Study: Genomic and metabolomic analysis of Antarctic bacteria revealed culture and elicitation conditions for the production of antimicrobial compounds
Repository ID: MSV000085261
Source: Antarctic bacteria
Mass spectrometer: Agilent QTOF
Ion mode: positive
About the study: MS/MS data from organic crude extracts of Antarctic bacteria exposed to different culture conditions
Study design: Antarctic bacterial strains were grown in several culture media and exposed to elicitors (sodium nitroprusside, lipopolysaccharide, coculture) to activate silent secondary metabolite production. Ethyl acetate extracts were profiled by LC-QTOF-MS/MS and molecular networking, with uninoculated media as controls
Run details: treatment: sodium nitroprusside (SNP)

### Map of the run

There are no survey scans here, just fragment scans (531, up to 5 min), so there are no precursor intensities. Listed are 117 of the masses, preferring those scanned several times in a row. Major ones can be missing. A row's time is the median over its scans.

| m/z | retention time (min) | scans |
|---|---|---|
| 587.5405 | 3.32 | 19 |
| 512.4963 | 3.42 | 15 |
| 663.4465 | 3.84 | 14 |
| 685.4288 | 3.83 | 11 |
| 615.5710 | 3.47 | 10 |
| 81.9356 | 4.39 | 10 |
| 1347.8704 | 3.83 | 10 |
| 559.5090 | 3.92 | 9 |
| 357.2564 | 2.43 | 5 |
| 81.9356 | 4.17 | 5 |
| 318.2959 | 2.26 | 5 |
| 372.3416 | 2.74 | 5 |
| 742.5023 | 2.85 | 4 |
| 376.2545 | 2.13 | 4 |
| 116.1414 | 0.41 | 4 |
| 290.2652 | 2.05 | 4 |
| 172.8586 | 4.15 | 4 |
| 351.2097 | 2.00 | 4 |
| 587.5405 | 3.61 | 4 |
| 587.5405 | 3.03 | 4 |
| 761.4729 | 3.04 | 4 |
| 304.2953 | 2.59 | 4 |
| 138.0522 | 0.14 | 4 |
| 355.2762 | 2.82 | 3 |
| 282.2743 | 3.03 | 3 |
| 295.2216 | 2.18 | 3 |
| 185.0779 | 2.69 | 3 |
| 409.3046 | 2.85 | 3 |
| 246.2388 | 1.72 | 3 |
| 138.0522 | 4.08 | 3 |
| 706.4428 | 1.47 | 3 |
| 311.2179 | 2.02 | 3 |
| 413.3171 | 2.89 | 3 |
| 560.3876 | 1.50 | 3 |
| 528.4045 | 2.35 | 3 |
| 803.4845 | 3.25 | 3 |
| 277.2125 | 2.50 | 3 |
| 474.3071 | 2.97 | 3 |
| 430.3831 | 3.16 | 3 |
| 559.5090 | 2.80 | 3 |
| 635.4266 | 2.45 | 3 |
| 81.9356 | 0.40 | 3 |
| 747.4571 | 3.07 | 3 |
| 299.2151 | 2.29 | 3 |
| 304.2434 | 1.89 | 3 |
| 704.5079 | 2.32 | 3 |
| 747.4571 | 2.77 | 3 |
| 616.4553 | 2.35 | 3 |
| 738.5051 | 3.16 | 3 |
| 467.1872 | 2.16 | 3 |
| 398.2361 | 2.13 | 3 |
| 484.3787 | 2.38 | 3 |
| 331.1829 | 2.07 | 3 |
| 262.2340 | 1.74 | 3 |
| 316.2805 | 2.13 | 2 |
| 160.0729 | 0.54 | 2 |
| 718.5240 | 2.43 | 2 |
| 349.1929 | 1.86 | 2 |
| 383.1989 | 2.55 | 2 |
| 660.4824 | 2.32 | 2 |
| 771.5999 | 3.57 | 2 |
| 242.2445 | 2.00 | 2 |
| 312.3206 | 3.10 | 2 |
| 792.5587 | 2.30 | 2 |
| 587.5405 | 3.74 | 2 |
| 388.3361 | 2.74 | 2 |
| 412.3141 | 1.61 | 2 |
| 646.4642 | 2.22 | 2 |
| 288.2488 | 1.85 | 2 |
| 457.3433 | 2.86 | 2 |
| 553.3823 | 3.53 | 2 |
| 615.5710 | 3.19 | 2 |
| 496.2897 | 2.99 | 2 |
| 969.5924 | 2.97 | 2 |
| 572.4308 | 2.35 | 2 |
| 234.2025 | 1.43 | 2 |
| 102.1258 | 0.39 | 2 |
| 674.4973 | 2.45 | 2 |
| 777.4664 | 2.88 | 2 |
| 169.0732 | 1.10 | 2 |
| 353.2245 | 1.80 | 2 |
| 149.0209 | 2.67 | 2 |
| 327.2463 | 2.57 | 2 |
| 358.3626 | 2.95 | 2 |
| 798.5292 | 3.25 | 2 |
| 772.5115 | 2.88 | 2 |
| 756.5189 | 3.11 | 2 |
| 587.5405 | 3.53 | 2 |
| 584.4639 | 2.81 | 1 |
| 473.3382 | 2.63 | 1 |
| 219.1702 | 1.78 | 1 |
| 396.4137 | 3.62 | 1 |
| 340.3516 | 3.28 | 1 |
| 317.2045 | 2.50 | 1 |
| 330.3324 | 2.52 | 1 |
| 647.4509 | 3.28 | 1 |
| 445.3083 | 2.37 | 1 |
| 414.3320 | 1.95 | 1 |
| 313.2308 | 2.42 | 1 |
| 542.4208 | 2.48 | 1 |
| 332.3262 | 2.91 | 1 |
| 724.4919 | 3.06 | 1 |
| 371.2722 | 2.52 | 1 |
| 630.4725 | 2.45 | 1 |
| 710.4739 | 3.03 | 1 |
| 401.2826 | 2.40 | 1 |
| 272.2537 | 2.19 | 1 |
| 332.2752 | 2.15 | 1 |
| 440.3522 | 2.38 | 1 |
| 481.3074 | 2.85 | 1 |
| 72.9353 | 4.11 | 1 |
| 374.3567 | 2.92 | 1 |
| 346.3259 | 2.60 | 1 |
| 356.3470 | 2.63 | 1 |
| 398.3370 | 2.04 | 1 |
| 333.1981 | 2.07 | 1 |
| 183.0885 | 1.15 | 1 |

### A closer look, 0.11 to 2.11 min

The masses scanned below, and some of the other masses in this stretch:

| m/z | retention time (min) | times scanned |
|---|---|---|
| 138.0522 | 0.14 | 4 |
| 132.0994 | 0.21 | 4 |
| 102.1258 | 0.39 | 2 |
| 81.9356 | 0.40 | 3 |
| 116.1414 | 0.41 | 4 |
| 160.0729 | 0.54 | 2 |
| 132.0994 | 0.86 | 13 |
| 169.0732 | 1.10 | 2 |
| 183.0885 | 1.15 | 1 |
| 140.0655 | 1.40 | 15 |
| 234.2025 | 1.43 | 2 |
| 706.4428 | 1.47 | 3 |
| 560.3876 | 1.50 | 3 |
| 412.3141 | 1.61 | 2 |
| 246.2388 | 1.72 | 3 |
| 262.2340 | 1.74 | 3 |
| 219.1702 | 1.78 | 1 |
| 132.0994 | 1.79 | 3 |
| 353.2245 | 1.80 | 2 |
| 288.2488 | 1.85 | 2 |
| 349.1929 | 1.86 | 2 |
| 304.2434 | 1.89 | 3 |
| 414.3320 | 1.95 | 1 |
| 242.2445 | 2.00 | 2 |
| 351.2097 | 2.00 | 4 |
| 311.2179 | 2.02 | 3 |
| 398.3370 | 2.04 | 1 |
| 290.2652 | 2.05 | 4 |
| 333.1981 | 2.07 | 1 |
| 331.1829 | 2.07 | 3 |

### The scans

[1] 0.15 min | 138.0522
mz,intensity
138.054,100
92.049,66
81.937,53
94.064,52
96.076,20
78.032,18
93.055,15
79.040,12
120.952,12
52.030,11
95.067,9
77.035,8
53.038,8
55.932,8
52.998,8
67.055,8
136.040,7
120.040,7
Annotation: Neutral losses: C2H4O2 to 78.032. Low-mass fragments fit 67.055 C5H7+.

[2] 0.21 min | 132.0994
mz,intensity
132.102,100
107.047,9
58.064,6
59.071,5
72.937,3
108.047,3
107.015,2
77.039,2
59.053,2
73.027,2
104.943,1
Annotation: Neutral losses: C3H9N to 73.027. Low-mass fragments fit 73.027 C3H5O2+, 58.064 C3H8N+.

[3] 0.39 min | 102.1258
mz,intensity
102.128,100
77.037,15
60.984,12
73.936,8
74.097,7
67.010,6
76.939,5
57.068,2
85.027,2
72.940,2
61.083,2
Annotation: Neutral losses: C2H7N to 57.068. Low-mass fragments fit 57.068 C4H9+.

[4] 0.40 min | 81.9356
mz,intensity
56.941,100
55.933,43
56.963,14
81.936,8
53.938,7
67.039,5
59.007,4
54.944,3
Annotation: Likely inorganic or metal-containing ion.

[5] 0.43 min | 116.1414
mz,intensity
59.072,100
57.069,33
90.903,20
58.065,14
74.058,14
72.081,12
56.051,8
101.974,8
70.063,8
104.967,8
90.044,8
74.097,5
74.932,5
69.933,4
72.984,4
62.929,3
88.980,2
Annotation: Neutral losses: C3H9N to 57.069. Low-mass fragments fit 58.065 C3H8N+, 57.069 C4H9+.

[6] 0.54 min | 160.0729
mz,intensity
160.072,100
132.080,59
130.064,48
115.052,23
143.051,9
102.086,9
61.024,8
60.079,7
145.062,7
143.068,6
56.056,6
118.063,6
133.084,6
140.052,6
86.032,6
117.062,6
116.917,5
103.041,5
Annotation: Tentative composition C8H11NNaO+. This scan alone may not settle the call.

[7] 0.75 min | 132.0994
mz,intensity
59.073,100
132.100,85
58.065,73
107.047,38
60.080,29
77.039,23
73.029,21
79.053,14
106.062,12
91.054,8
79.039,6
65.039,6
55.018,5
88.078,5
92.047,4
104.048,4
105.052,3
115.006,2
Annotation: Low-mass fragments fit 60.080 C3H10N+, 58.065 C3H8N+.

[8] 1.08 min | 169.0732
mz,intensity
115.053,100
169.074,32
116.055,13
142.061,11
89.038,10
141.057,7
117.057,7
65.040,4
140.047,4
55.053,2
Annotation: Tentatively Norharman, c1ccc2c(c1)[nH]c1cnccc12 (C11H8N2, [M+H]+).
Fragment ions:
- 89.038 C7H5+ loss of C4H4N2
- 115.053 C9H7+ loss of C2H2N2
- 169.074 C11H9N2+ precursor
Candidates for C11H8N2 [M+H]+, with the chance of each:
- Norharman, c1ccc2c(c1)[nH]c1cnccc12, p=58%
- 5-Carboline, c1ccc2c(c1)[nH]c1ccncc12, p=5%
- something else, p=37%

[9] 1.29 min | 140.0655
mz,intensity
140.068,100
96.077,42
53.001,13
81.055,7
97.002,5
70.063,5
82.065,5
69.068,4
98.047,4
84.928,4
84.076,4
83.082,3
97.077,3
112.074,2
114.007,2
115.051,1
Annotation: Low-mass fragments fit 70.063 C4H8N+.

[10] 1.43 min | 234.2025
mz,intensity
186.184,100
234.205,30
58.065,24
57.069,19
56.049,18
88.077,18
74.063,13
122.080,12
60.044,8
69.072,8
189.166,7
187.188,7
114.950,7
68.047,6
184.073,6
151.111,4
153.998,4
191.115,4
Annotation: Unassigned.

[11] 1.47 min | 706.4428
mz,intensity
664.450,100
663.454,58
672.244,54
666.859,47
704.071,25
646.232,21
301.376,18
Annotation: Tentative composition C39H64NO10+. This scan alone may not settle the call.

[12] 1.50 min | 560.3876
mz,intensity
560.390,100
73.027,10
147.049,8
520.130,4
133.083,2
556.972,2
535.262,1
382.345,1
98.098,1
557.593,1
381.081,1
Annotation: Tentative composition C33H54NO6+. This scan alone may not settle the call.

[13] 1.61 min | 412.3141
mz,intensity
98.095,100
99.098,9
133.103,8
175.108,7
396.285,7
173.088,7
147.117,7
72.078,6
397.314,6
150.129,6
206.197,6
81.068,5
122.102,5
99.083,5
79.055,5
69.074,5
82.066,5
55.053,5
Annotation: Low-mass fragments fit 150.129 C10H16N+, 147.117 C11H15+, 98.095 C6H12N+. Formula candidates: C22H42N3O4+ 0.15.

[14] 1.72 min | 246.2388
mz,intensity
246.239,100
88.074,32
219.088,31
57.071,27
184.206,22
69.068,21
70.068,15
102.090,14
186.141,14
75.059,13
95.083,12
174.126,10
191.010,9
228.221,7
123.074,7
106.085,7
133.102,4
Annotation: Not annotated.

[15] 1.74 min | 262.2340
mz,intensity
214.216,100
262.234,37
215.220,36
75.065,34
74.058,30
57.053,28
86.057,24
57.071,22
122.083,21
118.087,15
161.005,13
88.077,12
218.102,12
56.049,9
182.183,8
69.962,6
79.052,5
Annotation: Tentative composition C14H32NO3+. This scan alone may not settle the call.
Fragment ions:
- 56.049 C3H6N+
- 57.071 C4H9+
- 74.058 C3H8NO+
- 88.077 C4H10NO+
- 118.087 C5H12NO2+
- 214.216 C13H28NO+ loss of CH4O2
- 262.234 C14H32NO3+ precursor

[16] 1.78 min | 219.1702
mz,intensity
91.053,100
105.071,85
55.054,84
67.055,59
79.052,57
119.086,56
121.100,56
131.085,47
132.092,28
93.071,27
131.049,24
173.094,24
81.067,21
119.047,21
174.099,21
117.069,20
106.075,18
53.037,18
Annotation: Low-mass fragments fit 67.055 C5H7+, 55.054 C4H7+.

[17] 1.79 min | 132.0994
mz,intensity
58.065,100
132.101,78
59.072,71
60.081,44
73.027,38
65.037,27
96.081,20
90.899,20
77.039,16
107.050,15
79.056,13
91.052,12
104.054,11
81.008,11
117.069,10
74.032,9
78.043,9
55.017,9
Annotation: Low-mass fragments fit 73.027 C3H5O2+, 60.081 C3H10N+, 58.065 C3H8N+.

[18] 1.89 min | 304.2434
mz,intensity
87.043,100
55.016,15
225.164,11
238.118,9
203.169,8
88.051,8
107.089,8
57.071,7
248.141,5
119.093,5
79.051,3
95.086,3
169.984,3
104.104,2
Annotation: Low-mass fragments fit 87.043 C4H7O2+, 57.071 C4H9+.

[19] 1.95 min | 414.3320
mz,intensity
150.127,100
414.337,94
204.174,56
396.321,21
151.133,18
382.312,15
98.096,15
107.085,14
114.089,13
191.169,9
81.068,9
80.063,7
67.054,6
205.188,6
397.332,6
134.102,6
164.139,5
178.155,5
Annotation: Ion C27H44NO2+, likely [M+H]+ of C27H43NO2; structure open.
Fragment ions:
- 67.054 C5H7+
- 98.096 C6H12N+
- 107.085 C8H11+
- 114.089 C6H12NO+
- 150.127 C10H16N+
- 204.174 C14H22N+
- 382.312 C26H40NO+ loss of CH4O
- 396.321 C27H42NO+ loss of H2O
- 414.337 C27H44NO2+ precursor
Candidates for C27H43NO2 [M+H]+, with the chance of each:
- CC1CCC2C(C)C3C(CC4C5CC=C6CC(O)CCC6(C)C5CCC43C)[N+]2([O-])C1 (in silico), p=10%
- Rubijervine, CC1CCC2C(C)C3C(CC4C5CC=C6CC(O)CCC6(C)C5CC(O)C43C)N2C1, p=6%
- something else, p=84%

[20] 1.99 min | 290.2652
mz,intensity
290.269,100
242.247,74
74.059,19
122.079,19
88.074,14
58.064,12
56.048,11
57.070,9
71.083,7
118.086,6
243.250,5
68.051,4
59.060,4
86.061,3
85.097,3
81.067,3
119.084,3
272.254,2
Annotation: Ion C16H36NO3+, likely [M+H]+ of C16H35NO3; structure open. Class: Organonitrogen compounds.
Fragment ions:
- 56.048 C3H6N+
- 57.070 C4H9+
- 58.064 C3H8N+
- 68.051 C4H6N+
- 74.059 C3H8NO+
- 86.061 C4H8NO+
- 88.074 C4H10NO+
- 118.086 C5H12NO2+
- 242.247 C15H32NO+ loss of CH4O2
- 290.269 C16H36NO3+ precursor
Candidates for C16H35NO3 [M+H]+, with the chance of each:
- N,N-bis(2-hydroxyethyl)dodecan-1-amine oxide, CCCCCCCCCCCC[N+]([O-])(CCO)CCO, p=49%
- something else, p=51%

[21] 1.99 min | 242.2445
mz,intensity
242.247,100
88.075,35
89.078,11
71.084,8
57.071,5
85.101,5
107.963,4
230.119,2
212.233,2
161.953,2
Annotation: Ion C15H32NO+, likely [M+H]+ of C15H31NO; structure open.
Fragment ions:
- 57.071 C4H9+
- 71.084 C5H11+
- 85.101 C6H13+
- 88.075 C4H10NO+
- 242.247 C15H32NO+ precursor
Candidates for C15H31NO [M+H]+, with the chance of each:
- 4-undecylmorpholine, CCCCCCCCCCCN1CCOCC1, p=34%
- something else, p=66%

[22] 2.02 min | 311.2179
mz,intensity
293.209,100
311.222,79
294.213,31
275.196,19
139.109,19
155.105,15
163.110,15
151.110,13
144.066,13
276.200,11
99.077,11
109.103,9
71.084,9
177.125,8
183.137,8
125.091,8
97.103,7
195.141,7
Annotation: Ion C18H31O4+, likely [M+H]+ of C18H30O4; structure open. This scan alone may not settle the call.
Fragment ions:
- 71.084 C5H11+
- 151.110 C10H15O+
- 155.105 C9H15O2+
- 163.110 C11H15O+
- 183.137 C11H19O2+
- 293.209 C18H29O3+ loss of H2O
- 311.222 C18H31O4+ precursor

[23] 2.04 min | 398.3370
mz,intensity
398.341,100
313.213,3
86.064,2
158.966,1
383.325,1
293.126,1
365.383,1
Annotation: Tentative composition C27H44NO+. This scan alone may not settle the call.

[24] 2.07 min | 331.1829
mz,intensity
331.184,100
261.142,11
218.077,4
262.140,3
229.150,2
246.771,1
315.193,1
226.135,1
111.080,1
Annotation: Formula candidates: C19H27N2OS+ 0.46.

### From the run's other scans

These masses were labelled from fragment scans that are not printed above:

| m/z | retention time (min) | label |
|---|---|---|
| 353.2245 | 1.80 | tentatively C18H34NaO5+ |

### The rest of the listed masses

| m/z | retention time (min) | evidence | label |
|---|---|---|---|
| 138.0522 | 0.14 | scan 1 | unlabelled |
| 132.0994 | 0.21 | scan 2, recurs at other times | unlabelled (perhaps background, or a peak's tail) |
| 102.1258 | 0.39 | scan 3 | unlabelled |
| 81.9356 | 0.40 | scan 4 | probably an inorganic or metal-containing ion |
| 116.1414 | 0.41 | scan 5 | unlabelled |
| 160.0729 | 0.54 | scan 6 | tentatively C8H11NNaO+ |
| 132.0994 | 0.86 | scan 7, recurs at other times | unlabelled (perhaps background, or a peak's tail) |
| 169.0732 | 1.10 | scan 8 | tentatively Norharman, C11H8N2 [M+H]+ |
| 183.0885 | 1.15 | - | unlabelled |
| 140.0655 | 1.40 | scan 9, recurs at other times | unlabelled (perhaps background, or a peak's tail) |
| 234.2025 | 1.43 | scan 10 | unlabelled |
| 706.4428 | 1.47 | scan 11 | tentatively C39H64NO10+ |
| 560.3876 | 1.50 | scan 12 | tentatively C33H54NO6+ |
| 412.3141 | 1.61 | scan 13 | unlabelled |
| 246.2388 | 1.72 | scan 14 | unlabelled |
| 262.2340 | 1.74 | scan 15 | tentatively C14H32NO3+ |
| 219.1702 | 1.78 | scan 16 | unlabelled |
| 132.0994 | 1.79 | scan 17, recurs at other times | unlabelled (perhaps background, or a peak's tail) |
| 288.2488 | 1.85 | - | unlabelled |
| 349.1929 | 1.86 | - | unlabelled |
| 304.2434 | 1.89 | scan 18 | unlabelled |
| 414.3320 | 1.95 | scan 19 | probably C27H43NO2 [M+H]+ |
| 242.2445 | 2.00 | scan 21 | probably C15H31NO [M+H]+ |
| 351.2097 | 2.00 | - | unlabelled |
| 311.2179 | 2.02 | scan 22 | probably C18H30O4 [M+H]+ |
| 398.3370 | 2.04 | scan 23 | tentatively C27H44NO+ |
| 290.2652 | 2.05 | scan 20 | probably C16H35NO3 [M+H]+ |
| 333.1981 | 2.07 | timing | probably [M+Na]+ of the molecule that gives 311.2179 (C18H30O4) |
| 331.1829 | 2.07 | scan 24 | unlabelled |

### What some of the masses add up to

- At 2.02 min, 2 masses probably come from one molecule, C18H30O4: 311.2179 [M+H]+ and 333.1981 [M+Na]+.